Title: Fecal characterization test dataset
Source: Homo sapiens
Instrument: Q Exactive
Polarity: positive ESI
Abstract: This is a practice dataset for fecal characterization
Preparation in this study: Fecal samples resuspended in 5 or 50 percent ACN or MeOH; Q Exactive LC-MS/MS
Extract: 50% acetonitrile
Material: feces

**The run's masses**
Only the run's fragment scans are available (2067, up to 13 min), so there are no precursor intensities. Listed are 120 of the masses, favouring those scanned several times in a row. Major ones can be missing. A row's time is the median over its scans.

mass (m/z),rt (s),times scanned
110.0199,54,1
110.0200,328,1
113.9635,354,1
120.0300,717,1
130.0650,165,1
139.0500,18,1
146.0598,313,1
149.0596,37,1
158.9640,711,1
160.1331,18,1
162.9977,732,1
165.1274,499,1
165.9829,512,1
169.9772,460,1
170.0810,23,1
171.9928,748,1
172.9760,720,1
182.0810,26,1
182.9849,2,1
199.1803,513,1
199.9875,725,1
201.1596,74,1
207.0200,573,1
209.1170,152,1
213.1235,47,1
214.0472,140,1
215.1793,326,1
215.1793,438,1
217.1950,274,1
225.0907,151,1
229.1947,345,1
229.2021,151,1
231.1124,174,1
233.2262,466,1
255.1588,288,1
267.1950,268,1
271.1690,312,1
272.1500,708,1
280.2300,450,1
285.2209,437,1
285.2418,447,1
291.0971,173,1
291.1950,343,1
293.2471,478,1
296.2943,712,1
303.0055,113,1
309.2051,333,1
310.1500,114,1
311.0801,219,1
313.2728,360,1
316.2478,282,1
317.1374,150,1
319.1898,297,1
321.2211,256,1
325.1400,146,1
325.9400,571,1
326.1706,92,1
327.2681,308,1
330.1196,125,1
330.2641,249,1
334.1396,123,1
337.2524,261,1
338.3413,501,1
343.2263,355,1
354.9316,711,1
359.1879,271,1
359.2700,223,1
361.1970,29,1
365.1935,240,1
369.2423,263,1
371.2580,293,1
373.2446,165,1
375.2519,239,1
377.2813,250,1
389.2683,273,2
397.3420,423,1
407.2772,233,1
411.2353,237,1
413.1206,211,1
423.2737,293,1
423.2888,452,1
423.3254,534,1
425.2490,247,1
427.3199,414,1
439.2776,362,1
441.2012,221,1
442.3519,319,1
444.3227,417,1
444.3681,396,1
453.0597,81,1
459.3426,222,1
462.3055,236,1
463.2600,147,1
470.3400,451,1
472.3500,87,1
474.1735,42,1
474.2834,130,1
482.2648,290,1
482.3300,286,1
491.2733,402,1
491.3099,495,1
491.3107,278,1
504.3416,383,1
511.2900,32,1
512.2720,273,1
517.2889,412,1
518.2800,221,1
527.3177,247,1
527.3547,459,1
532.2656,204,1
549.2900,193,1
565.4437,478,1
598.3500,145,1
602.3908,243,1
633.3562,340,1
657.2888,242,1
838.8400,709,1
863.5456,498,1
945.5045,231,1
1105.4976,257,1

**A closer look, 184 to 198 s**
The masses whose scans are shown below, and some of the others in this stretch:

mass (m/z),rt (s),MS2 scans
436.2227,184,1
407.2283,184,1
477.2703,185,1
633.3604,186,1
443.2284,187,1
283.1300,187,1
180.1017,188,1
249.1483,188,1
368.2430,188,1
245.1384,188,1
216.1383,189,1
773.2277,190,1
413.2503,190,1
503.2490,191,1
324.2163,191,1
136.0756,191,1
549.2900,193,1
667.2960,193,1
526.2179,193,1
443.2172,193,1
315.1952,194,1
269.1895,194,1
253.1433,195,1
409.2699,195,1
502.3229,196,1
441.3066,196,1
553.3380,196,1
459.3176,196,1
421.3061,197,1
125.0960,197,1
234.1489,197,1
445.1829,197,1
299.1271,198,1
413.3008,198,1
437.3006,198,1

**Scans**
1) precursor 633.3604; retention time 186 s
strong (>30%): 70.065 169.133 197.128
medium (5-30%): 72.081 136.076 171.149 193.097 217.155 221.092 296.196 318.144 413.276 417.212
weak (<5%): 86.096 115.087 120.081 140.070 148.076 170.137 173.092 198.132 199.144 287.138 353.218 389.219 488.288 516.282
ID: Ion C31H49N6O8+, likely [M+H]+ of C31H48N6O8; structure open. Estimated probability 0.95. Class: Polypeptides.
Assigned peaks:
70.065 = C4H8N+
72.081 = C4H10N+
136.076 = C8H10NO+
148.076 = C9H10NO+
169.133 = C9H17N2O+
171.149 = C9H19N2O+
193.097 = C10H13N2O2+
197.128 = C10H17N2O2+
217.155 = C10H21N2O3+
221.092 = C11H13N2O3+
296.196 = C15H26N3O3+
318.144 = C16H20N3O4+
389.219 = C20H29N4O4+
413.276 = C20H37N4O5+
417.212 = C21H29N4O5+
488.288 = C25H38N5O5+
Structure candidates for C31H48N6O8 [M+H]+, most likely first:
0.22 CC(C)C(NC(=O)C(NC(=O)C(NC(=O)C1CCCN1C(=O)C(Cc1ccc(O)cc1)NC(=O)CN)C(C)C)C(C)C)C(=O)O (in silico)
0.78 something else

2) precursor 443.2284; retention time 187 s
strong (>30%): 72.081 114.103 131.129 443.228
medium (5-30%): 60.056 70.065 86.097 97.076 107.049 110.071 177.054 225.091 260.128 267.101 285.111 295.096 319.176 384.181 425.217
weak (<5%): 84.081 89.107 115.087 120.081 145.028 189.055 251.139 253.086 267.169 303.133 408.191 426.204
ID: Ion C23H31N4O5+, likely [M+H]+ of C23H30N4O5; structure open. Estimated probability 0.99.
Assigned peaks:
70.065 = C4H8N+
72.081 = C4H10N+
86.097 = C5H12N+
97.076 = C5H9N2+
107.049 = C7H7O+
110.071 = C5H8N3+
114.103 = C5H12N3+
120.081 = C8H10N+
131.129 = C5H15N4+
177.054 = C10H9O3+
225.091 = C15H13O2+
260.128 = C15H18NO3+
267.101 = C17H15O3+
295.096 = C18H15O4+
303.133 = C16H19N2O4+
319.176 = C16H23N4O3+
384.181 = C22H26NO5+ (loss of CH5N3)
425.217 = C23H29N4O4+ (loss of H2O)
443.228 = C23H31N4O5+ precursor

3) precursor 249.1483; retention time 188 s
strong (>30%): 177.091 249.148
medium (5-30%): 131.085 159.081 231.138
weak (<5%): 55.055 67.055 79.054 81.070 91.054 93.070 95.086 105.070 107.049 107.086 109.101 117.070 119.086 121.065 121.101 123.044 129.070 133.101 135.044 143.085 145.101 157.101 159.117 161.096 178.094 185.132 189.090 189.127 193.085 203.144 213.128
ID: Ion C15H21O3+, likely [M+H]+ of C15H20O3; structure open. Estimated probability 0.86.
Assigned peaks:
67.055 = C5H7+
79.054 = C6H7+
81.070 = C6H9+
91.054 = C7H7+
105.070 = C8H9+
107.086 = C8H11+
109.101 = C8H13+
117.070 = C9H9+
119.086 = C9H11+
131.085 = C10H11+
143.085 = C11H11+
145.101 = C11H13+
159.081 = C11H11O+ (loss of C4H10O2)
177.091 = C11H13O2+ (loss of C4H8O)
185.132 = C14H17+ (loss of CH2O2 + H2O)
213.128 = C15H17O+ (loss of 2 H2O)
231.138 = C15H19O2+ (loss of H2O)
249.148 = C15H21O3+ precursor

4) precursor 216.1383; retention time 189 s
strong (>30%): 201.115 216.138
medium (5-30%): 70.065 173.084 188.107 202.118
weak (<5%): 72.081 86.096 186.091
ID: Ion C14H18NO+, likely [M+H]+ of C14H17NO; structure open. Estimated probability 0.88.
Assigned peaks:
70.065 = C4H8N+
72.081 = C4H10N+
188.107 = C12H14NO+ (loss of C2H4)
201.115 = C13H15NO+•
216.138 = C14H18NO+ precursor
Structure candidates for C14H17NO [M+H]+, most likely first:
0.06 6-methoxy-4a-methyl-1,2,3,4-tetrahydrocarbazole, COc1ccc2c(c1)C1(C)CCCCC1=N2
0.05 7-methoxy-9-methyl-1,2,3,4-tetrahydrocarbazole, COc1ccc2c3c(n(C)c2c1)CCCC3
0.05 8-methoxy-5-methyl-2,3,4,9-tetrahydro-1H-carbazole, COc1ccc(C)c2c3c([nH]c12)CCCC3
0.04 COc1cc2c3c(c1)c(C)c(C)n3CCC2
0.04 8-methoxy-9-methyl-1,2,3,4-tetrahydrocarbazole, COc1cccc2c3c(n(C)c12)CCCC3
0.76 something else

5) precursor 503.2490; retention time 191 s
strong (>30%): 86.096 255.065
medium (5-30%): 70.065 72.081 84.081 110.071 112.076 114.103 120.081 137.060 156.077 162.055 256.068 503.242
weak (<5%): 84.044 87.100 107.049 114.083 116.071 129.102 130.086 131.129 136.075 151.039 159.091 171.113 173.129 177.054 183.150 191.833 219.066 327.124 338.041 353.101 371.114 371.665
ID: Formula candidates: C25H35N4O7+ 0.23. Small ions: 156.077 C6H10N3O2+, 120.081 C8H10N+, 114.103 C5H12N3+, 112.076 C6H10NO+, 110.071 C5H8N3+, 86.096 C5H12N+, 84.081 C5H10N+, 72.081 C4H10N+, 70.065 C4H8N+. Often a marker: 110.071 (histidine immonium), 86.096 (leucine or isoleucine immonium), 84.081 (lysine or pipecolate immonium); isomers are possible.

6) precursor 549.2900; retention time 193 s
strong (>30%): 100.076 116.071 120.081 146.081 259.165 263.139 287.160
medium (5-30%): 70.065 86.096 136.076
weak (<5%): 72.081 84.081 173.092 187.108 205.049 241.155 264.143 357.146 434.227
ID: Ion C27H41N4O8+, likely [M+H]+ of C27H40N4O8; structure open. Estimated probability 0.97.
Assigned peaks:
70.065 = C4H8N+
72.081 = C4H10N+
84.081 = C5H10N+
86.096 = C5H12N+
100.076 = C5H10NO+
116.071 = C5H10NO2+
120.081 = C8H10N+
136.076 = C8H10NO+
146.081 = C6H12NO3+
173.092 = C7H13N2O3+
259.165 = C12H23N2O4+
263.139 = C14H19N2O3+
287.160 = C13H23N2O5+

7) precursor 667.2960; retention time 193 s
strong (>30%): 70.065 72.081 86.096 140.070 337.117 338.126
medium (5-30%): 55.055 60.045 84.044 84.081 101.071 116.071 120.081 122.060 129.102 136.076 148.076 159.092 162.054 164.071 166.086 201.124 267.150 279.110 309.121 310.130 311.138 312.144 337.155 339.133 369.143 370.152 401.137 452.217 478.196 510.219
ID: Best ion formula, uncertain: C34H43N4O10+. A better scan would help confirm this. Estimated probability 0.71.
Assigned peaks:
55.055 = C4H7+
60.045 = C2H6NO+
70.065 = C4H8N+
72.081 = C4H10N+
84.044 = C4H6NO+
84.081 = C5H10N+
86.096 = C5H12N+
101.071 = C4H9N2O+
116.071 = C5H10NO2+
120.081 = C8H10N+
122.060 = C7H8NO+
129.102 = C6H13N2O+
136.076 = C8H10NO+
140.070 = C7H10NO2+
148.076 = C9H10NO+
159.092 = C10H11N2+
162.054 = C9H8NO2+
164.071 = C9H10NO2+
166.086 = C9H12NO2+
201.124 = C9H17N2O3+
267.150 = C17H19N2O+
309.121 = C15H19NO6+•
311.138 = C18H19N2O3+
337.117 = C19H17N2O4+
337.155 = C20H21N2O3+
338.126 = C19H18N2O4+•
339.133 = C19H19N2O4+
369.143 = C20H21N2O5+
452.217 = C25H30N3O5+
478.196 = C26H28N3O6+

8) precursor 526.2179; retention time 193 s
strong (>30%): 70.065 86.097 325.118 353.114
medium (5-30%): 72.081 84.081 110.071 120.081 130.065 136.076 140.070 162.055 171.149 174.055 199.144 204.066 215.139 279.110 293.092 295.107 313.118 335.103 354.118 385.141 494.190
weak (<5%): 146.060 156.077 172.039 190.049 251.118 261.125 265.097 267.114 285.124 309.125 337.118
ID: Best ion formula, uncertain: C27H32N3O8+. Estimated probability 0.53.
Assigned peaks:
70.065 = C4H8N+
72.081 = C4H10N+
84.081 = C5H10N+
86.097 = C5H12N+
110.071 = C5H8N3+
120.081 = C8H10N+
130.065 = C9H8N+
136.076 = C8H10NO+
140.070 = C7H10NO2+
146.060 = C9H8NO+
162.055 = C9H8NO2+
171.149 = C9H19N2O+
174.055 = C10H8NO2+
199.144 = C10H19N2O2+
204.066 = C11H10NO3+
215.139 = C10H19N2O3+
251.118 = C16H15N2O+
293.092 = C17H13N2O3+
295.107 = C17H15N2O3+
313.118 = C17H17N2O4+
325.118 = C18H17N2O4+
335.103 = C19H15N2O4+
353.114 = C19H17N2O5+
385.141 = C20H21N2O6+
494.190 = C26H28N3O7+ (loss of CH4O)

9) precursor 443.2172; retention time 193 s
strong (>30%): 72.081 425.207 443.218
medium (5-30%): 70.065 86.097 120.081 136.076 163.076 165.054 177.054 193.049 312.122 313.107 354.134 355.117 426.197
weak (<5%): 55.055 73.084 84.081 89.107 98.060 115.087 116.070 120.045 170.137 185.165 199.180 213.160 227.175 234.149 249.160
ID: The ion is C24H31N2O6+. Estimated probability 0.95.
Assigned peaks:
70.065 = C4H8N+
72.081 = C4H10N+
86.097 = C5H12N+
98.060 = C5H8NO+
120.081 = C8H10N+
136.076 = C8H10NO+
163.076 = C10H11O2+
165.054 = C9H9O3+
177.054 = C10H9O3+
193.049 = C10H9O4+
234.149 = C14H20NO2+
312.122 = C18H18NO4+
313.107 = C18H17O5+
354.134 = C20H20NO5+ (loss of C4H11NO)
355.117 = C20H19O6+ (loss of C4H12N2)
425.207 = C24H29N2O5+ (loss of H2O)
443.218 = C24H31N2O6+ precursor

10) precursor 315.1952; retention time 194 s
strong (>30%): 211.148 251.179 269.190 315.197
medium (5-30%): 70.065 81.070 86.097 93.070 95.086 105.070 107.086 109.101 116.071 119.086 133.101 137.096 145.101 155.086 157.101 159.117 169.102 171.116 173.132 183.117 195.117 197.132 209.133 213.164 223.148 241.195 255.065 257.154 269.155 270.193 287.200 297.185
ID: Mass differences fit H2O to 297.185, CH2O2 to 269.190, CH2O2 + H2O to 251.179, C2H2O3 to 241.195. Small ions: 173.132 C13H17+, 171.116 C13H15+, 169.102 C13H13+, 159.117 C12H15+, 157.101 C12H13+, 155.086 C12H11+, 145.101 C11H13+, 137.096 C9H13O+, 133.101 C10H13+, 119.086 C9H11+, 109.101 C8H13+, 107.086 C8H11+, 105.070 C8H9+, 95.086 C7H11+, 93.070 C7H9+, 86.097 C5H12N+, 81.070 C6H9+, 70.065 C4H8N+.

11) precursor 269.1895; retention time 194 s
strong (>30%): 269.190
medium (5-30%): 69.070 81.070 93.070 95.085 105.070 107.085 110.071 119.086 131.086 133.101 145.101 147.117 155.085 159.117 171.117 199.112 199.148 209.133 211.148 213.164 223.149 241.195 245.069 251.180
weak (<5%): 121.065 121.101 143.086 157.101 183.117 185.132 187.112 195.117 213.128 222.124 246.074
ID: Mass differences fit H2O to 251.180, CO to 241.195, C2H6O to 223.149, C4H8 to 213.128. Small ions: 171.117 C13H15+, 159.117 C12H15+, 157.101 C12H13+, 155.085 C12H11+, 147.117 C11H15+, 145.101 C11H13+, 143.086 C11H11+, 133.101 C10H13+, 131.086 C10H11+, 121.101 C9H13+, 121.065 C8H9O+, 119.086 C9H11+, 107.085 C8H11+, 105.070 C8H9+, 95.085 C7H11+, 93.070 C7H9+, 81.070 C6H9+, 69.070 C5H9+.

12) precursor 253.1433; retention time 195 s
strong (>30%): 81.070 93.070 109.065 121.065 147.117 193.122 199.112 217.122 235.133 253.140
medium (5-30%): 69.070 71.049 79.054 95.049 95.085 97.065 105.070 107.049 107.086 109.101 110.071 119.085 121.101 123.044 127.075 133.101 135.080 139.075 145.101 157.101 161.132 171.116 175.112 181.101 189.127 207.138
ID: The ion is C14H21O4+. Estimated probability 1.00.
Assigned peaks:
69.070 = C5H9+
71.049 = C4H7O+
79.054 = C6H7+
81.070 = C6H9+
93.070 = C7H9+
95.049 = C6H7O+
95.085 = C7H11+
97.065 = C6H9O+
105.070 = C8H9+
107.049 = C7H7O+
107.086 = C8H11+
109.065 = C7H9O+
109.101 = C8H13+
119.085 = C9H11+
121.065 = C8H9O+
121.101 = C9H13+
123.044 = C7H7O2+
127.075 = C7H11O2+
133.101 = C10H13+
135.080 = C9H11O+
139.075 = C8H11O2+
145.101 = C11H13+
147.117 = C11H15+
157.101 = C12H13+
161.132 = C12H17+ (loss of C2H4O4)
171.116 = C13H15+
175.112 = C12H15O+ (loss of C2H6O3)
181.101 = C14H13+
189.127 = C13H17O+ (loss of CH2O2 + H2O)
193.122 = C12H17O2+ (loss of C2H4O2)
199.112 = C14H15O+ (loss of 3 H2O)
207.138 = C13H19O2+ (loss of CH2O2)
217.122 = C14H17O2+ (loss of 2 H2O)
235.133 = C14H19O3+ (loss of H2O)

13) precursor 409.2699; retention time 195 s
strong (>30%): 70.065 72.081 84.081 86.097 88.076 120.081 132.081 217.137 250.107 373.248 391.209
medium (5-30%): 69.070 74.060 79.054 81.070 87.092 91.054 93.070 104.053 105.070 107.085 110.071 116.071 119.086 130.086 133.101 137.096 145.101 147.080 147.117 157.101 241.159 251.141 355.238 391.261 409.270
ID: Formula candidates: C22H37N2O5+ 0.34. Mass differences fit H2O to 391.261, 2 H2O to 373.248, 3 H2O to 355.238. Small ions: 157.101 C12H13+, 147.117 C11H15+, 145.101 C11H13+, 137.096 C9H13O+, 133.101 C10H13+, 132.081 C9H10N+, 130.086 C6H12NO2+, 120.081 C8H10N+, 119.086 C9H11+, 116.071 C5H10NO2+, 110.071 C5H8N3+, 107.085 C8H11+, 105.070 C8H9+, 93.070 C7H9+, 91.054 C7H7+, 88.076 C4H10NO+, 87.092 C4H11N2+, 86.097 C5H12N+, 84.081 C5H10N+, 81.070 C6H9+, 79.054 C6H7+, 74.060 C3H8NO+, 72.081 C4H10N+, 70.065 C4H8N+, 69.070 C5H9+. Often a marker: 120.081 (phenylalanine immonium), 86.097 (leucine or isoleucine immonium), 84.081 (lysine or pipecolate immonium); isomers are possible.

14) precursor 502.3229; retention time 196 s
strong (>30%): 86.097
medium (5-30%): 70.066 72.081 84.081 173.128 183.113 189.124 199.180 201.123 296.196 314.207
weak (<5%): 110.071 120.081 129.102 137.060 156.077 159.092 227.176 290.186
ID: Ion C23H44N5O7+, likely [M+H]+ of C23H43N5O7; structure open. Estimated probability 0.97.
Assigned peaks:
70.066 = C4H8N+
72.081 = C4H10N+
84.081 = C5H10N+
86.097 = C5H12N+
173.128 = C8H17N2O2+
183.113 = C9H15N2O2+
189.124 = C8H17N2O3+
199.180 = C11H23N2O+
201.123 = C9H17N2O3+
227.176 = C12H23N2O2+
296.196 = C15H26N3O3+
314.207 = C15H28N3O4+

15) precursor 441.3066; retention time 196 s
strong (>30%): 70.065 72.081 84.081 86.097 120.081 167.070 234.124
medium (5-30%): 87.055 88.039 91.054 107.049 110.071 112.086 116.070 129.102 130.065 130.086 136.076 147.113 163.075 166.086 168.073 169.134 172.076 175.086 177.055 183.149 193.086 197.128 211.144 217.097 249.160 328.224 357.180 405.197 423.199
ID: Ion C22H41N4O5+, likely [M+H]+ of C22H40N4O5; structure open. A better scan would help confirm this. Estimated probability 0.92.
Assigned peaks:
70.065 = C4H8N+
72.081 = C4H10N+
84.081 = C5H10N+
86.097 = C5H12N+
87.055 = C3H7N2O+
88.039 = C3H6NO2+
91.054 = C7H7+
107.049 = C7H7O+
110.071 = C5H8N3+
112.086 = C5H10N3+
116.070 = C5H10NO2+
120.081 = C8H10N+
129.102 = C6H13N2O+
130.065 = C9H8N+
130.086 = C6H12NO2+
136.076 = C8H10NO+
147.113 = C6H15N2O2+
163.075 = C10H11O2+
166.086 = C9H12NO2+
167.070 = C9H11O3+
169.134 = C9H17N2O+
172.076 = C11H10NO+
175.086 = C10H11N2O+
177.055 = C10H9O3+
183.149 = C10H19N2O+
193.086 = C11H13O3+
197.128 = C10H17N2O2+
211.144 = C11H19N2O2+
217.097 = C12H13N2O2+
234.124 = C12H16N3O2+
249.160 = C14H21N2O2+

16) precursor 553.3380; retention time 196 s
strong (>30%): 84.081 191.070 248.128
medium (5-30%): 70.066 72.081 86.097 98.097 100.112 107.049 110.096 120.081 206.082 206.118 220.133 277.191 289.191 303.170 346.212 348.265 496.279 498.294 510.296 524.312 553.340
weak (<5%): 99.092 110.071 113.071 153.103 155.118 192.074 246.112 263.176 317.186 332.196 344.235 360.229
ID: Ion C31H45N4O5+, likely [M+H]+ of C31H44N4O5; structure open. Estimated probability 0.93.
Assigned peaks:
70.066 = C4H8N+
72.081 = C4H10N+
84.081 = C5H10N+
86.097 = C5H12N+
98.097 = C6H12N+
100.112 = C6H14N+
107.049 = C7H7O+
110.071 = C5H8N3+
110.096 = C7H12N+
120.081 = C8H10N+
153.103 = C8H13N2O+
155.118 = C8H15N2O+
191.070 = C11H11O3+
206.082 = C11H12NO3+
206.118 = C12H16NO2+
220.133 = C13H18NO2+
246.112 = C14H16NO3+
248.128 = C14H18NO3+
263.176 = C15H23N2O2+
277.191 = C16H25N2O2+
289.191 = C17H25N2O2+
303.170 = C17H23N2O3+
332.196 = C18H26N3O3+
346.212 = C19H28N3O3+
348.265 = C20H34N3O2+
496.279 = C28H38N3O5+ (loss of C3H7N)
498.294 = C28H40N3O5+ (loss of C3H5N)
510.296 = C29H40N3O5+ (loss of C2H5N)
524.312 = C30H42N3O5+ (loss of CH3N)
553.340 = C31H45N4O5+ precursor

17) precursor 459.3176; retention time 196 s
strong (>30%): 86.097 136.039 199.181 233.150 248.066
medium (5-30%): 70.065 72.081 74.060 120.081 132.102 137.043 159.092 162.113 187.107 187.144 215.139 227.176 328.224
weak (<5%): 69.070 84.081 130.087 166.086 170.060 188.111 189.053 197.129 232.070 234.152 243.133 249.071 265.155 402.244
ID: Ion C22H43N4O6+, likely [M+H]+ of C22H42N4O6; structure open. Estimated probability 0.97.
Assigned peaks:
70.065 = C4H8N+
72.081 = C4H10N+
74.060 = C3H8NO+
86.097 = C5H12N+
120.081 = C8H10N+
132.102 = C6H14NO2+
136.039 = C7H6NO2+
159.092 = C10H11N2+
162.113 = C7H16NO3+
166.086 = C9H12NO2+
187.107 = C8H15N2O3+
187.144 = C9H19N2O2+
199.181 = C11H23N2O+
215.139 = C10H19N2O3+
227.176 = C12H23N2O2+
233.150 = C10H21N2O4+
328.224 = C16H30N3O4+

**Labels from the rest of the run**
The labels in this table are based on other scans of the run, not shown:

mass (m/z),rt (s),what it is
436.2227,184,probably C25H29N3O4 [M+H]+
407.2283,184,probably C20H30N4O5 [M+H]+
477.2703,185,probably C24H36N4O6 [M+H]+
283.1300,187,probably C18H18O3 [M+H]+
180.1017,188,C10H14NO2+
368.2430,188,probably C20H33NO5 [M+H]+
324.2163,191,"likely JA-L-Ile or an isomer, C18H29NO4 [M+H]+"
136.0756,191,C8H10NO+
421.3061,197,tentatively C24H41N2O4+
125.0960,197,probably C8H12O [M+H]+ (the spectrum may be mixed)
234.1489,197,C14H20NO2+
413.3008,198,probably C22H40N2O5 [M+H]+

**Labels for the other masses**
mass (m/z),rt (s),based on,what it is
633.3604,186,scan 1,probably C31H48N6O8 [M+H]+
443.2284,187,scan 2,probably C23H30N4O5 [M+H]+
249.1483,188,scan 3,probably C15H20O3 [M+H]+
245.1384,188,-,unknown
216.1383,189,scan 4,probably C14H17NO [M+H]+
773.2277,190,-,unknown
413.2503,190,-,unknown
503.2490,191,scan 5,unknown
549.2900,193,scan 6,probably C27H40N4O8 [M+H]+
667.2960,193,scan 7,tentatively C34H43N4O10+
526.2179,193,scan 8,tentatively C27H32N3O8+
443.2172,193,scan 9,C24H31N2O6+
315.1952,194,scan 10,unknown
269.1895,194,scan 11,unknown
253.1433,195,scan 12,C14H21O4+
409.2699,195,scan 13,unknown
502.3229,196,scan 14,probably C23H43N5O7 [M+H]+
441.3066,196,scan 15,probably C22H40N4O5 [M+H]+
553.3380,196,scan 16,probably C31H44N4O5 [M+H]+
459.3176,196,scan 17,probably C22H42N4O6 [M+H]+
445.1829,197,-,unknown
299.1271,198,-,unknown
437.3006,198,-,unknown